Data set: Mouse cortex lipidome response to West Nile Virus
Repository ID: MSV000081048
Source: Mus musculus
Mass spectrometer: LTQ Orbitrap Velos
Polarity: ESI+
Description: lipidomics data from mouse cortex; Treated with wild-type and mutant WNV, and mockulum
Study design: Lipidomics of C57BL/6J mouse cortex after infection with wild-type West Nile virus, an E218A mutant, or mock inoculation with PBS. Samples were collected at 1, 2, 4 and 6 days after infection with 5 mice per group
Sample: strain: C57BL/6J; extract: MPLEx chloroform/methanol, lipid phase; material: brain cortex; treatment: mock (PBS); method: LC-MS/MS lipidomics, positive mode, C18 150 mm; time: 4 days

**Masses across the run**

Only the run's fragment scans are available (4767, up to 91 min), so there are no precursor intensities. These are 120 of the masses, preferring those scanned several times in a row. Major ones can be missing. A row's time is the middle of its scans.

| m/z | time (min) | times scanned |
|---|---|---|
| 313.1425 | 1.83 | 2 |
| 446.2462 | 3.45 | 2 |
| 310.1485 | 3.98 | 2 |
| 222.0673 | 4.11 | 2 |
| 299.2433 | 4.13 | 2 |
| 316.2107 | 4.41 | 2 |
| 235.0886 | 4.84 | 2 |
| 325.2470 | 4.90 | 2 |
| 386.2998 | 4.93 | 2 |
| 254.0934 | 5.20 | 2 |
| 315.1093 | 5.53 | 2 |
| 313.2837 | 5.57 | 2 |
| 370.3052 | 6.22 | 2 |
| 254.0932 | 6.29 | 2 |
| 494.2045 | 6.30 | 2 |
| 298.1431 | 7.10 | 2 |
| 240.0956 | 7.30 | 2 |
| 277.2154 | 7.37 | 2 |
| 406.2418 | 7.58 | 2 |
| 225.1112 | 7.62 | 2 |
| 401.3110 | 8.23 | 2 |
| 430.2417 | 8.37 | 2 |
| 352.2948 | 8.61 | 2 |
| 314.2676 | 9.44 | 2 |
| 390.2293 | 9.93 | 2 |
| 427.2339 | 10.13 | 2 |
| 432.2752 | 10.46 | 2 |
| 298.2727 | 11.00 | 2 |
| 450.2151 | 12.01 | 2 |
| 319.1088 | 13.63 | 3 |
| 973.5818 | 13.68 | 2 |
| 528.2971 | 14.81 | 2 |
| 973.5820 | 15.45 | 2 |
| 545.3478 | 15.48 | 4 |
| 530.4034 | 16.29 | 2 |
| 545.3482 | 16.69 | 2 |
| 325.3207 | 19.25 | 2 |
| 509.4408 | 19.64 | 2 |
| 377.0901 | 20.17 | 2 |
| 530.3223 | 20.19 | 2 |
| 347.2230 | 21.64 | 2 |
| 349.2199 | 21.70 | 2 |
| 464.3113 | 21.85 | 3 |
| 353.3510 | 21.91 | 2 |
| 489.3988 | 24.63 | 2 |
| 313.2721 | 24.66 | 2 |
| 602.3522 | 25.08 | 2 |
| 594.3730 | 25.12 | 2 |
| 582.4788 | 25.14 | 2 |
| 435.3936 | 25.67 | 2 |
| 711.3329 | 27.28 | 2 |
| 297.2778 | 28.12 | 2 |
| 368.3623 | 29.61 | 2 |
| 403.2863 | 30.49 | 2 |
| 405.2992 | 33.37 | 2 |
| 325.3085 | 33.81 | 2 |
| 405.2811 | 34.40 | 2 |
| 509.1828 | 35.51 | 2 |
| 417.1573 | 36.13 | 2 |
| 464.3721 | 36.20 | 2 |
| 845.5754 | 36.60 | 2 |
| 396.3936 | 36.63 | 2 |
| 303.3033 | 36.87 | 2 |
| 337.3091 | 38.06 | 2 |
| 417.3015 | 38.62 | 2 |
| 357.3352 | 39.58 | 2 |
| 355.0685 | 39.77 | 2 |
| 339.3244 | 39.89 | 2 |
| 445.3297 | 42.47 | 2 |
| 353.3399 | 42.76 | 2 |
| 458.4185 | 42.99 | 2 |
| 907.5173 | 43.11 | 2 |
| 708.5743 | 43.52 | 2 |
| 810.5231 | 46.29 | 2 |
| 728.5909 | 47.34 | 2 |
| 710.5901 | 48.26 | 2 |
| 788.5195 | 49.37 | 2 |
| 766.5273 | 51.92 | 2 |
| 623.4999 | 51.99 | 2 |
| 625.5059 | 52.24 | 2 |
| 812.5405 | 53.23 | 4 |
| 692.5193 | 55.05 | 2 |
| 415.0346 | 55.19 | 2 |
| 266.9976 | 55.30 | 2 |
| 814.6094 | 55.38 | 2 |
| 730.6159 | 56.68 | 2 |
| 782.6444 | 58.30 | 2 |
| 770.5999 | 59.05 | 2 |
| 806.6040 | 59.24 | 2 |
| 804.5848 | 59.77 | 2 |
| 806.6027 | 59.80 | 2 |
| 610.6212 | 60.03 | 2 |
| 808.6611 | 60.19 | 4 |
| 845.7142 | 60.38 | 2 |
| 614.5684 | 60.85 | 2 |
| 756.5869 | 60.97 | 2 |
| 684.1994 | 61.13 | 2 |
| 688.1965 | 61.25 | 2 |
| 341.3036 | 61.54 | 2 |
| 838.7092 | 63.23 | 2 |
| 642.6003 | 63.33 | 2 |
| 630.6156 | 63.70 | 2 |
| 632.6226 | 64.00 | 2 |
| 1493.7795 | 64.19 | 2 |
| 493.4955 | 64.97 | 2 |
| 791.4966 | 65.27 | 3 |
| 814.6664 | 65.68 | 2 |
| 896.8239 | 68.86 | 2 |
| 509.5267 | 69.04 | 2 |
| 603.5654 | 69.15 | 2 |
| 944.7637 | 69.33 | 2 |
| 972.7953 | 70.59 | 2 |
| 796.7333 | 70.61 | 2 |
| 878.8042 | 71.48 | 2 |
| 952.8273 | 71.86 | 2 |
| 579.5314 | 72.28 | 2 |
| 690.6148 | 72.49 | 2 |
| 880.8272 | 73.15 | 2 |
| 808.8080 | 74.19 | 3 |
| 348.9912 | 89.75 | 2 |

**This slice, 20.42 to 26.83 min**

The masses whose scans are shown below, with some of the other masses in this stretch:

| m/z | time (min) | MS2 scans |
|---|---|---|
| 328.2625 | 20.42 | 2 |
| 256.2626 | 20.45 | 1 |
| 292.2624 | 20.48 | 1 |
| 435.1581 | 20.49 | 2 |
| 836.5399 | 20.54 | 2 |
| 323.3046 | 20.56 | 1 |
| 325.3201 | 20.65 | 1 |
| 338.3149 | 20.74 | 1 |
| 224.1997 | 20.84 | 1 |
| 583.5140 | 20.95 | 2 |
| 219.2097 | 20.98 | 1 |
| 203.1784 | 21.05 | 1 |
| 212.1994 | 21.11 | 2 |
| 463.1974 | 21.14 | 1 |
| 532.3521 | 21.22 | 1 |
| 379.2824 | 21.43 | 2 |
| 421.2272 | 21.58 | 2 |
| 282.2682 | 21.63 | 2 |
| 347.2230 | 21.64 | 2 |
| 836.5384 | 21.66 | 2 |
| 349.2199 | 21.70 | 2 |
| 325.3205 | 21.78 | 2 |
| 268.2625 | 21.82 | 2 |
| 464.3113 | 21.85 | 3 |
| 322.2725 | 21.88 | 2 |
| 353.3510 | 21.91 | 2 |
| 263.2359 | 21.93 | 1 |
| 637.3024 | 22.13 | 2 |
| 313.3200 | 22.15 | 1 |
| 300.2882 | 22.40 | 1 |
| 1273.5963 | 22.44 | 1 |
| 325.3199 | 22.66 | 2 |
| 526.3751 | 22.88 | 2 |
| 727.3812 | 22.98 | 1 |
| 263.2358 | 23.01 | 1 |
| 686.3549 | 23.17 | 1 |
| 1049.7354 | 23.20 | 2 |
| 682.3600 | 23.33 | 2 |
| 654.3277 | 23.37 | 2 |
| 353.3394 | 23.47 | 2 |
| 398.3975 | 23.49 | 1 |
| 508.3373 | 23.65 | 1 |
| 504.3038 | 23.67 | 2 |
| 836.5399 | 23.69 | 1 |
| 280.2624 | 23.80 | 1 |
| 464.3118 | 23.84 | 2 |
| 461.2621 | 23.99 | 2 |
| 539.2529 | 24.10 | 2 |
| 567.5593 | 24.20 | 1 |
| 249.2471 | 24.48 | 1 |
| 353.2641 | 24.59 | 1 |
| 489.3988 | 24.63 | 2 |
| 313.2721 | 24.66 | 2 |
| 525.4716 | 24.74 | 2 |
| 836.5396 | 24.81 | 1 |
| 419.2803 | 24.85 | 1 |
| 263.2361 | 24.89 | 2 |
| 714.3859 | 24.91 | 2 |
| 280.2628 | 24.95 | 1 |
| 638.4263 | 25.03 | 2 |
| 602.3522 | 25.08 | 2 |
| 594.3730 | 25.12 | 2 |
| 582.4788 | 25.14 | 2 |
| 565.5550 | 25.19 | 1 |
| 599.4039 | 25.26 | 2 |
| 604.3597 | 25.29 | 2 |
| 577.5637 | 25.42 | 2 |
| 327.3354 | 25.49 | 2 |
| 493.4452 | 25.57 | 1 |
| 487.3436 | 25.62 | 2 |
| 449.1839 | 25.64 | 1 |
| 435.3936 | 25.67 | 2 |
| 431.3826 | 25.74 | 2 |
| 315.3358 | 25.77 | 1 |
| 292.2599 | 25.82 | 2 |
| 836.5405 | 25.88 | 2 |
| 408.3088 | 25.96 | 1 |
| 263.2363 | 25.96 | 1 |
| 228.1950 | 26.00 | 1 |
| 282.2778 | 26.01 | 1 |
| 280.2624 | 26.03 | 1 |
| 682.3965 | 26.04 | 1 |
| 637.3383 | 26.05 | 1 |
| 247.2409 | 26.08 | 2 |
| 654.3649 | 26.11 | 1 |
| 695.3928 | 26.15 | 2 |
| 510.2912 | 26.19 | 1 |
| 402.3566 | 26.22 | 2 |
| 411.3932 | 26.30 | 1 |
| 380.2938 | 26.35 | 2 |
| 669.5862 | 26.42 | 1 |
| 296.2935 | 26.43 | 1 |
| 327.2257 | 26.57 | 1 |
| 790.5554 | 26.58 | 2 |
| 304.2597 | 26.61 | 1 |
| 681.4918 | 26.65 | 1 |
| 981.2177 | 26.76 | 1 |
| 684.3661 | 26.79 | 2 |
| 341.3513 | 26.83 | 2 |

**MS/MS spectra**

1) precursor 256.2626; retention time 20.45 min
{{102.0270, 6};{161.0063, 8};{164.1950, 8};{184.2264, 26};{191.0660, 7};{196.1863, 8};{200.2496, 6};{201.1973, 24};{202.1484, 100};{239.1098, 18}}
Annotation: Best ion formula, uncertain: C16H34NO+. A better scan would help confirm this.

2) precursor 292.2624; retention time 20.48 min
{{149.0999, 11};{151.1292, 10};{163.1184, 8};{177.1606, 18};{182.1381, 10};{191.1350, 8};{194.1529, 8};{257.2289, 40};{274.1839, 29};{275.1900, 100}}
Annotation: Best ion formula, uncertain: C19H34NO+. Much of the strong signal is not assigned to this ion.

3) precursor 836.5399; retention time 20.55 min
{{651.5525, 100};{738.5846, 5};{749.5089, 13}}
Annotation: Ion formula C46H79NO10P+; adduct and structure open. Likely class: Glycerophospholipids. A better scan would help confirm this.
Peak formulas, by exact mass:
749.5089: C43H74O8P+ loss of C3H5NO2
651.5525: C40H75O6+

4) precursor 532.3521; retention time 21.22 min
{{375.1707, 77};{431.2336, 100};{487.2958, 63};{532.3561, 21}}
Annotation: Mass differences fit C2H7N to 487.2958. Ranked ion formulas (unconfirmed): C33H46N3O3+, score 0.09.

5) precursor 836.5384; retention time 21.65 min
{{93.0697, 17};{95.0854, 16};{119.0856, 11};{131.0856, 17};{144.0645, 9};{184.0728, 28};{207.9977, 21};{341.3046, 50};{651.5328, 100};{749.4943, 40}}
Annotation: PS 40:6, C46H78NO10P, [M+H]+; phosphatidylserine by its class-specific fragments. Only the total of carbons and double bonds is known.
Peak formulas, by exact mass:
341.3046: C21H41O3+
144.0645: C6H10NO3+
131.0856: C10H11+
119.0856: C9H11+
95.0854: C7H11+
93.0697: C7H9+

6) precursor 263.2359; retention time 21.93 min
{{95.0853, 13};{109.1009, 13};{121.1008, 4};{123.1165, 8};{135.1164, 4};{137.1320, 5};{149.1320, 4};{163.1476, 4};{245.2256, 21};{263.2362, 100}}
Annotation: Ion formula C18H31O+; adduct and structure open. Likely class: Fatty Acyls.
Peak formulas, by exact mass:
263.2362: C18H31O+ (precursor)
245.2256: C18H29+ loss of H2O
163.1476: C12H19+
149.1320: C11H17+
137.1320: C10H17+
135.1164: C10H15+
123.1165: C9H15+
121.1008: C9H13+
109.1009: C8H13+
95.0853: C7H11+

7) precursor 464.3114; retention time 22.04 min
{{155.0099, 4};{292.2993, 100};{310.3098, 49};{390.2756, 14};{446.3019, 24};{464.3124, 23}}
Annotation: [M+H]+ of LPE O-18:2, C23H46NO6P.
Peak formulas, by exact mass:
464.3124: C23H47NO6P+ (precursor)
446.3019: C23H45NO5P+ loss of H2O
390.2756: C20H41NO4P+ loss of C3H6O2
310.3098: C20H40NO+
292.2993: C20H38N+
155.0099: C3H8O5P+

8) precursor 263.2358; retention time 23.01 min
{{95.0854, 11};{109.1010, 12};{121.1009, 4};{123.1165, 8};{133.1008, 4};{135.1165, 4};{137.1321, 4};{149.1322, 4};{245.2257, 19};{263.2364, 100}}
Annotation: Ion formula C18H31O+; adduct and structure open. Likely class: Fatty Acyls.
Peak formulas, by exact mass:
263.2364: C18H31O+ (precursor)
245.2257: C18H29+ loss of H2O
149.1322: C11H17+
137.1321: C10H17+
135.1165: C10H15+
133.1008: C10H13+
123.1165: C9H15+
121.1009: C9H13+
109.1010: C8H13+
95.0854: C7H11+

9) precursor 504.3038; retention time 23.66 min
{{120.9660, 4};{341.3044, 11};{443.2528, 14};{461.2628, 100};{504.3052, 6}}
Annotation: [M+Na]+ of LPE 18:0, C23H48NO7P; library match, given at the level the spectrum supports. The spectrum gives chain length, not branching or attachment site. Belongs to lysophosphatidylethanolamine.
Peak formulas, by exact mass:
504.3052: C23H48NNaO7P+ (precursor)
461.2628: C21H43NaO7P+ loss of C2H5N
443.2528: C21H41NaO6P+ loss of C2H7NO
341.3044: C21H41O3+

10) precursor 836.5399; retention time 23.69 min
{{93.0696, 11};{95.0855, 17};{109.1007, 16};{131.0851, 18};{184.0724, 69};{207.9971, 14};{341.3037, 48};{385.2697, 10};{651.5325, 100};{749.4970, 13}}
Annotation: PS 40:6, C46H78NO10P, [M+H]+; phosphatidylserine by its class-specific fragments.
Peak formulas, by exact mass:
385.2697: C18H42O6P+
341.3037: C21H41O3+
131.0851: C10H11+
109.1007: C8H13+
95.0855: C7H11+
93.0696: C7H9+

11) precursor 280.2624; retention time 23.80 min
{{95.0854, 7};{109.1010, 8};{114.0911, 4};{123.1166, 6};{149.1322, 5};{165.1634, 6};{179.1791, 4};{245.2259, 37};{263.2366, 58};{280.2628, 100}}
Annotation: Ion formula C18H34NO+; adduct and structure open. Likely class: Fatty Acyls.
Peak formulas, by exact mass:
280.2628: C18H34NO+ (precursor)
263.2366: C18H31O+ loss of NH3
245.2259: C18H29+ loss of H2O + NH3
179.1791: C13H23+
165.1634: C12H21+
149.1322: C11H17+
123.1166: C9H15+
114.0911: C6H12NO+
109.1010: C8H13+
95.0854: C7H11+

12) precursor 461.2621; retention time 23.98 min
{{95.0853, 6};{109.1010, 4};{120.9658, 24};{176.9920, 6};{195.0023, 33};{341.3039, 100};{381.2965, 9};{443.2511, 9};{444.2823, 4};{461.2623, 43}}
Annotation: C21H43O7P, seen as [M+Na]+: LPA 18:0. Class: lysophosphatidic acid.
Peak formulas, by exact mass:
461.2623: C21H43NaO7P+ (precursor)
443.2511: C21H41NaO6P+ loss of H2O
381.2965: C21H42NaO4+ loss of HPO3
195.0023: C3H9NaO6P+
176.9920: C3H7NaO5P+
109.1010: C8H13+
95.0853: C7H11+

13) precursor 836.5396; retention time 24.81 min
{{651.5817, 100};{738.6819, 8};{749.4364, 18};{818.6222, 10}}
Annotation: Best ion formula, uncertain: C46H79NO10P+. A better scan would help confirm this.

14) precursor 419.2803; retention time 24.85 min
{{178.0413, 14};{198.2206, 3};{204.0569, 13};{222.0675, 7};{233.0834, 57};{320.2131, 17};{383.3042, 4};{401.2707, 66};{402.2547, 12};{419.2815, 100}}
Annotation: Mass differences fit NH3 to 402.2547, H2O to 401.2707. Ranked ion formulas (unconfirmed): C25H40ClN2O+, score 0.52. Top candidate: [M+H]+ of C25H39ClN2O. Under C25H40ClN2O+: fragments: 402.2547 C25H37ClNO+, 401.2707 C25H38ClN2+, 383.3042 C25H39N2O+, 320.2131 C20H31ClN+, 233.0834 C13H14ClN2+, 222.0675 C12H13ClNO+, 204.0569 C12H11ClN+, 198.2206 C13H28N+, 178.0413 C10H9ClN+.

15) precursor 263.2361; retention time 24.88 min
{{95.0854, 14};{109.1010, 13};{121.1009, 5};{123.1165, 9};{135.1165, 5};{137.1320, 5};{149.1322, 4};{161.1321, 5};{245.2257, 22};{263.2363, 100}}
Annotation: Ion formula C18H31O+; adduct and structure open. Likely class: Fatty Acyls.
Peak formulas, by exact mass:
263.2363: C18H31O+ (precursor)
245.2257: C18H29+ loss of H2O
161.1321: C12H17+
149.1322: C11H17+
137.1320: C10H17+
135.1165: C10H15+
123.1165: C9H15+
121.1009: C9H13+
109.1010: C8H13+
95.0854: C7H11+

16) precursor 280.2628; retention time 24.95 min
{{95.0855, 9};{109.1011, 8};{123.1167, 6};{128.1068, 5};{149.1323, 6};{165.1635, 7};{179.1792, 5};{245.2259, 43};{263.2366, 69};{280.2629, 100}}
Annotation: Ion formula C18H34NO+; adduct and structure open. Likely class: Fatty Acyls.
Peak formulas, by exact mass:
280.2629: C18H34NO+ (precursor)
263.2366: C18H31O+ loss of NH3
245.2259: C18H29+ loss of H2O + NH3
179.1792: C13H23+
165.1635: C12H21+
149.1323: C11H17+
128.1068: C7H14NO+
123.1167: C9H15+
109.1011: C8H13+
95.0855: C7H11+

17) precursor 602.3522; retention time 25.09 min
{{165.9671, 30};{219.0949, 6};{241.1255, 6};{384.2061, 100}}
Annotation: Likely Cn1c(=O)n(Cc2cc(C(C)(C)C)c(O)c(C(C)(C)C)c2)c(=O)n(Cc2cc(C(C)(C)C)c(O)c(C(C)(C)C)c2)c1=O (C34H49N3O5, [M+Na]+). Likely class: Benzene and substituted derivatives. A better scan would help confirm this.
Ranked candidates for C34H49N3O5 [M+Na]+:
Cn1c(=O)n(Cc2cc(C(C)(C)C)c(O)c(C(C)(C)C)c2)c(=O)n(Cc2cc(C(C)(C)C)c(O)c(C(C)(C)C)c2)c1=O 73%
other 27%
Peak formulas, by exact mass:
384.2061: C25H29NaO2+•
219.0949: C6H16N2NaO5+

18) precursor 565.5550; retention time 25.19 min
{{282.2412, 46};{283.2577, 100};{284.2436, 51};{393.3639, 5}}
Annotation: Best ion formula, uncertain: C36H71N2O2+. The selected precursor is its M+2 isotope peak.

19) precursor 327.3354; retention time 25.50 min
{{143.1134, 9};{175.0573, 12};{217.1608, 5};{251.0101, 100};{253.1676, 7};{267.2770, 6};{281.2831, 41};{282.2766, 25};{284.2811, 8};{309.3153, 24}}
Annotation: Ion formula C20H43N2O+; adduct and structure open. A better scan would help confirm this. Much of the strong signal is not assigned to this ion.

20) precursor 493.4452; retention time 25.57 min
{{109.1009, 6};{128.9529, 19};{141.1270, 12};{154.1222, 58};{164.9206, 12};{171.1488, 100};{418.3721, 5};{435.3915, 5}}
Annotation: By mass alone: 154.1222 C9H16NO+, 141.1270 C9H17O+, 109.1009 C8H13+. Ranked ion formulas (unconfirmed): C29H57N4O2+, score 0.25.

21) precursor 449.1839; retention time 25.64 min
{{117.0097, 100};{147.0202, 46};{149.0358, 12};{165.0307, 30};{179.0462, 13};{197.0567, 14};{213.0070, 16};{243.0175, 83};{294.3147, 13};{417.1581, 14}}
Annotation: Best ion formula, uncertain: C20H35O7P2+.
Peak formulas, by exact mass:
417.1581: C19H31O6P2+ loss of CH4O
243.0175: C6H13O6P2+
213.0070: C5H11O5P2+
179.0462: C6H12O4P+
165.0307: C5H10O4P+
149.0358: C5H10O3P+
147.0202: C5H8O3P+

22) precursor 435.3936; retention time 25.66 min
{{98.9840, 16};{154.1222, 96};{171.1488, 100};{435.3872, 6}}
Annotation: Ion formula C27H51N2O2+; adduct and structure open.
Peak formulas, by exact mass:
171.1488: C9H19N2O+
154.1222: C9H16NO+

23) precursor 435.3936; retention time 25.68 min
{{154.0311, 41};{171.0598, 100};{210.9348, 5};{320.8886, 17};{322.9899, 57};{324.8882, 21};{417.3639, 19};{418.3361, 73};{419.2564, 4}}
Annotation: Ion formula C27H51N2O2+; adduct and structure open. A better scan would help confirm this. Much of the strong signal is not assigned to this ion.

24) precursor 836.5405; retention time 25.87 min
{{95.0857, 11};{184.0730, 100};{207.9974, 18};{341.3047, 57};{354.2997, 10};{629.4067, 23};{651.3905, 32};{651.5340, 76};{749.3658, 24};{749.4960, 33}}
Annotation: Lipid: PS 40:6 (C46H78NO10P, [M+H]+).
Peak formulas, by exact mass:
651.3905: C35H58NO8P+•
354.2997: C21H40NO3+
341.3047: C21H41O3+
95.0857: C7H11+

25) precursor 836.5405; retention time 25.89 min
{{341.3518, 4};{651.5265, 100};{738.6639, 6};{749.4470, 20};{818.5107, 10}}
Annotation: Best ion formula, uncertain: C46H79NO10P+. Likely class: Glycerophospholipids.
Peak formulas, by exact mass:
818.5107: C46H75O10P+•

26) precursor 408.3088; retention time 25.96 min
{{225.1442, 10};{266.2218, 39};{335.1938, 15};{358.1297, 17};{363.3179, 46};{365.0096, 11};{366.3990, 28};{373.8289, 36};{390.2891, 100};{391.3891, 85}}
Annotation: Best ion formula, uncertain: C24H42NO4+. A better scan would help confirm this. Much of the strong signal is not assigned to this ion.

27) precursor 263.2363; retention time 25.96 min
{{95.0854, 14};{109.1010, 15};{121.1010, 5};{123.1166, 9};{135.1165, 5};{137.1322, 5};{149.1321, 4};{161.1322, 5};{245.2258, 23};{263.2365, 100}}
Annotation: Ion formula C18H31O+; adduct and structure open. Likely class: Fatty Acyls.
Peak formulas, by exact mass:
263.2365: C18H31O+ (precursor)
245.2258: C18H29+ loss of H2O
161.1322: C12H17+
149.1321: C11H17+
137.1322: C10H17+
135.1165: C10H15+
123.1166: C9H15+
121.1010: C9H13+
109.1010: C8H13+
95.0854: C7H11+

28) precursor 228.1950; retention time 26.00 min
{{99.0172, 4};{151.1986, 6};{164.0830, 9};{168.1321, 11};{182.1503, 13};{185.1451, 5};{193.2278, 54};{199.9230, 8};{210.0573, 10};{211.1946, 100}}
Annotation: Best ion formula, uncertain: C13H26NO2+.

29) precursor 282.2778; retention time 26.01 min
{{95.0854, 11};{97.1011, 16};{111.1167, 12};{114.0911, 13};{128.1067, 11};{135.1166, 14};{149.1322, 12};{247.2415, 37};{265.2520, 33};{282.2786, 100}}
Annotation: Tentatively the lipid FA 18:1 amide (C18H35NO, [M+H]+).
Peak formulas, by exact mass:
282.2786: C18H36NO+ (precursor)
265.2520: C18H33O+ loss of NH3
247.2415: C18H31+ loss of H2O + NH3
149.1322: C11H17+
135.1166: C10H15+
128.1067: C7H14NO+
114.0911: C6H12NO+
111.1167: C8H15+
97.1011: C7H13+
95.0854: C7H11+

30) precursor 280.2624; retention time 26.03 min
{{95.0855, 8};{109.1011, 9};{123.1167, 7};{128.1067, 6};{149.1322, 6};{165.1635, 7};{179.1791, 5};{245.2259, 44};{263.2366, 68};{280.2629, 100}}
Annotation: Ion formula C18H34NO+; adduct and structure open. Likely class: Fatty Acyls.
Peak formulas, by exact mass:
280.2629: C18H34NO+ (precursor)
263.2366: C18H31O+ loss of NH3
245.2259: C18H29+ loss of H2O + NH3
179.1791: C13H23+
165.1635: C12H21+
149.1322: C11H17+
128.1067: C7H14NO+
123.1167: C9H15+
109.1011: C8H13+
95.0855: C7H11+

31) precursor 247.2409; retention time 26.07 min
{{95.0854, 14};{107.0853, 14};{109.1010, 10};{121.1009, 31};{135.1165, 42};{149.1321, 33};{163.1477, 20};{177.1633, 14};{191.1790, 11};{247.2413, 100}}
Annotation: Ion formula C18H31+; adduct and structure open. Possibly formed in the source.
Peak formulas, by exact mass:
247.2413: C18H31+ (precursor)
191.1790: C14H23+ loss of C4H8
177.1633: C13H21+ loss of C5H10
163.1477: C12H19+ loss of C6H12
149.1321: C11H17+ loss of C7H14
135.1165: C10H15+
121.1009: C9H13+
109.1010: C8H13+
107.0853: C8H11+
95.0854: C7H11+

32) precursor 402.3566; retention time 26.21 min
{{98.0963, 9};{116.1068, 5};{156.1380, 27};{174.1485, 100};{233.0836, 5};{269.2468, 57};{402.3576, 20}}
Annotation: Ion C23H48NO4+, likely [M+H]+ of C23H47NO4; structure open.
Peak formulas, by exact mass:
402.3576: C23H48NO4+ (precursor)
269.2468: C17H33O2+
174.1485: C9H20NO2+
156.1380: C9H18NO+
116.1068: C6H14NO+
98.0963: C6H12N+

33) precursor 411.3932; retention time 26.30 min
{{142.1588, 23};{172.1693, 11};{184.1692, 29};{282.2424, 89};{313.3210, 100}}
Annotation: Ion C25H51N2O2+, likely [M+H]+ of C25H50N2O2; structure open. Likely class: Fatty Acyls.
Peak formulas, by exact mass:
313.3210: C19H41N2O+ loss of C6H10O
282.2424: C17H32NO2+
184.1692: C11H22NO+
172.1693: C10H22NO+
142.1588: C9H20N+

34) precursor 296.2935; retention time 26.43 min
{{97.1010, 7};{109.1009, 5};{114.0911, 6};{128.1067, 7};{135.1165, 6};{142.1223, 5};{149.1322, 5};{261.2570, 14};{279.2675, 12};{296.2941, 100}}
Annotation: Ion C19H38NO+, likely [M+H]+ of C19H37NO; structure open. Likely class: Fatty Acyls.
Peak formulas, by exact mass:
296.2941: C19H38NO+ (precursor)
279.2675: C19H35O+ loss of NH3
261.2570: C19H33+ loss of H2O + NH3
149.1322: C11H17+
142.1223: C8H16NO+
135.1165: C10H15+
128.1067: C7H14NO+
114.0911: C6H12NO+
109.1009: C8H13+
97.1010: C7H13+

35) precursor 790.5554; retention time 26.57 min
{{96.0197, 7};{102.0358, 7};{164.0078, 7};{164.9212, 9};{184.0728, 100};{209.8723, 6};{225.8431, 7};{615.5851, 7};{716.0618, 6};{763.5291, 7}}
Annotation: Ion formula C42H81NO10P+; adduct and structure open. Likely class: Glycerophospholipids.
Peak formulas, by exact mass:
184.0728: C5H15NO4P+

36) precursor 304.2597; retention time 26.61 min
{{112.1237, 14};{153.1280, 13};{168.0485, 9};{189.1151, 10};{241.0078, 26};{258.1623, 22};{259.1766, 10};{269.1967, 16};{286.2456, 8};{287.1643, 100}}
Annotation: Ion formula C18H35NNaO+; adduct and structure open. This ion alone may not settle the call.

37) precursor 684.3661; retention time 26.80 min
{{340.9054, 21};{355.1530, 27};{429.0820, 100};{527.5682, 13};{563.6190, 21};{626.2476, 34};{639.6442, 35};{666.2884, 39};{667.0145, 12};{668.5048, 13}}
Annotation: Likely siloxane background ion. A better scan would help confirm this.

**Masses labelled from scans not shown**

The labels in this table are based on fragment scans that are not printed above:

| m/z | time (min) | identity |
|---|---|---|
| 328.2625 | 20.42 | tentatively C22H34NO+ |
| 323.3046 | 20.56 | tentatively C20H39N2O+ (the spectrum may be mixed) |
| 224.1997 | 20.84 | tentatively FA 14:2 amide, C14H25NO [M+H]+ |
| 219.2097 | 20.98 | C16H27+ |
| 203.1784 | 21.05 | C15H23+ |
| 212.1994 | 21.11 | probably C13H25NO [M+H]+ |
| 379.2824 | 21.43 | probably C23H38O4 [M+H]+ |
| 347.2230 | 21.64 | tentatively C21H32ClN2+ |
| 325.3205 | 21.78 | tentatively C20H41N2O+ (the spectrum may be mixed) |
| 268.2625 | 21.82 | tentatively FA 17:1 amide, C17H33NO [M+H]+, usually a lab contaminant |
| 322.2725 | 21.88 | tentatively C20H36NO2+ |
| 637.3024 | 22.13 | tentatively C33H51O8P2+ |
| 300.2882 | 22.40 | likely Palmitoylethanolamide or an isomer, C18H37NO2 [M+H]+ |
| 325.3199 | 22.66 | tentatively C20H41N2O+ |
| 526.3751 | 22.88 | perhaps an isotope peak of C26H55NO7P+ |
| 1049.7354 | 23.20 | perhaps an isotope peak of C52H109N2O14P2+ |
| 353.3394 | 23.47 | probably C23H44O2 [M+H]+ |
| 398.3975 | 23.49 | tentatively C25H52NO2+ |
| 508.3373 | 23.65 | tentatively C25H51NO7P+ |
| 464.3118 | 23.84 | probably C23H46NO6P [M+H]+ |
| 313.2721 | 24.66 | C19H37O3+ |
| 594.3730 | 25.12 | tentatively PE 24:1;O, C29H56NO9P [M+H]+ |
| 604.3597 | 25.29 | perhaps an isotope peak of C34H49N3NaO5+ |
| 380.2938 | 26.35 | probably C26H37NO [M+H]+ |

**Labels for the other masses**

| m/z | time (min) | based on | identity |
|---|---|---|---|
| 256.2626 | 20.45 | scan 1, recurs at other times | tentatively C16H34NO+ (perhaps background, or a peak's tail) |
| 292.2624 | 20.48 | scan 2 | tentatively C19H34NO+ (the spectrum may be mixed) |
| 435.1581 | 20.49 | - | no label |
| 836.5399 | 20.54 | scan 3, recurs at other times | probably C46H79NO10P+ (perhaps background, or a peak's tail) |
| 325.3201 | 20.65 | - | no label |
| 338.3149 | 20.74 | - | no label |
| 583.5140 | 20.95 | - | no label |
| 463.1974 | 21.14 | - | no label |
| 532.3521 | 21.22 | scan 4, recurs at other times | no label (perhaps background, or a peak's tail) |
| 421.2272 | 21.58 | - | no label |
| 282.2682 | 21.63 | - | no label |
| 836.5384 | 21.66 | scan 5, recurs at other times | PS 40:6, C46H78NO10P [M+H]+ (perhaps background, or a peak's tail) |
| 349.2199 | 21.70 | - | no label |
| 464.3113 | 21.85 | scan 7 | LPE O-18:2, C23H46NO6P [M+H]+ |
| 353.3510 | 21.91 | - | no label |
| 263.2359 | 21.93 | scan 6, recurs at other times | C18H31O+ (perhaps background, or a peak's tail) |
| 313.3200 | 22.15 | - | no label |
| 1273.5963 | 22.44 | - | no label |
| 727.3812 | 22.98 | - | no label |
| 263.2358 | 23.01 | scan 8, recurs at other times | C18H31O+ (perhaps background, or a peak's tail) |
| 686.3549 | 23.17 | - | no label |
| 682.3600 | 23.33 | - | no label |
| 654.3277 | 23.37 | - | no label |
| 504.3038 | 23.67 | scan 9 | putatively LPE 18:0, C23H48NO7P [M+Na]+ |
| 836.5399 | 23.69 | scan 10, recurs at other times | PS 40:6, C46H78NO10P [M+H]+ (perhaps background, or a peak's tail) |
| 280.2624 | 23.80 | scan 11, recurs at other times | C18H34NO+ (perhaps background, or a peak's tail) |
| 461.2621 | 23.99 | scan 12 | putatively LPA 18:0, C21H43O7P [M+Na]+ |
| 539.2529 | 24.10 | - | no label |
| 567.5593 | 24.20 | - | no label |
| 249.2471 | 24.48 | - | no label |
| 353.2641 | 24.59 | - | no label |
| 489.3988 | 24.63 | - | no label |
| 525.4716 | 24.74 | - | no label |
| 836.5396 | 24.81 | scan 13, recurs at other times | tentatively C46H79NO10P+ (perhaps background, or a peak's tail) |
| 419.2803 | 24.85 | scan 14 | no label |
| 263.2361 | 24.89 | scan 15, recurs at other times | C18H31O+ (perhaps background, or a peak's tail) |
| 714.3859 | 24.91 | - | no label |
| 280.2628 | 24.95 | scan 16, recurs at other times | C18H34NO+ (perhaps background, or a peak's tail) |
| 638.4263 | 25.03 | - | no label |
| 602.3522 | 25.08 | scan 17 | likely Cn1c(=O)n(Cc2cc(C(C)(C)C)c(O)c(C(C)(C)C)c2)c(=O)n(Cc2cc(C(C)(C)C)c(O)c(C(C)(C)C)c2)c1=O, C34H49N3O5 [M+Na]+, usually a lab contaminant |
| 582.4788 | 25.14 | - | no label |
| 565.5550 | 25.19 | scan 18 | perhaps an isotope peak of C36H71N2O2+ |
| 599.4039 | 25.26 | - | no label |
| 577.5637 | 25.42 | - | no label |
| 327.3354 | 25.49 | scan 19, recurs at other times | probably C20H43N2O+ (the spectrum may be mixed) (perhaps background, or a peak's tail) |
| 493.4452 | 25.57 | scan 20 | no label |
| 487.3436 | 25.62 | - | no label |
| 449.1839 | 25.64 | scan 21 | tentatively C20H35O7P2+ |
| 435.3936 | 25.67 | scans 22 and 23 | C27H51N2O2+ |
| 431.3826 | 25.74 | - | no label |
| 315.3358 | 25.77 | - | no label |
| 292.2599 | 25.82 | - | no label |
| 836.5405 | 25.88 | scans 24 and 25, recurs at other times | PS 40:6, C46H78NO10P [M+H]+ (perhaps background, or a peak's tail) |
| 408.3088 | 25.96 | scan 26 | tentatively C24H42NO4+ (the spectrum may be mixed) |
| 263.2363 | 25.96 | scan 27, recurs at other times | C18H31O+ (perhaps background, or a peak's tail) |
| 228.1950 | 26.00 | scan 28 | tentatively C13H26NO2+ |
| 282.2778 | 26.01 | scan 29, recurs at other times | tentatively FA 18:1 amide, C18H35NO [M+H]+, usually a lab contaminant (perhaps background, or a peak's tail) |
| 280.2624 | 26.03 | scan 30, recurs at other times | C18H34NO+ (perhaps background, or a peak's tail) |
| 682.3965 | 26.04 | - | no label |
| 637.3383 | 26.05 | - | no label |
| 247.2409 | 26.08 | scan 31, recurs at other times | C18H31+ (perhaps background, or a peak's tail) |
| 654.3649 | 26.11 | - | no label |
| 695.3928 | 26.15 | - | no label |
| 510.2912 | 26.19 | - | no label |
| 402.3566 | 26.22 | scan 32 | probably C23H47NO4 [M+H]+ |
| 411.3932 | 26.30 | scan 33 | probably C25H50N2O2 [M+H]+ |
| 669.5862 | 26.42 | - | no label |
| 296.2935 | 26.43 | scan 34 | probably C19H37NO [M+H]+ |
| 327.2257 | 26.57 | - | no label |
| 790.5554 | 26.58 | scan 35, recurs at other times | C42H81NO10P+ (perhaps background, or a peak's tail) |
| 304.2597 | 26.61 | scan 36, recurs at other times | probably C18H35NNaO+ (perhaps background, or a peak's tail) |
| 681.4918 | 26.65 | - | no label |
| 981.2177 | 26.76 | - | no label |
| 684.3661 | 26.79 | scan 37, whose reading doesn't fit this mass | no label |
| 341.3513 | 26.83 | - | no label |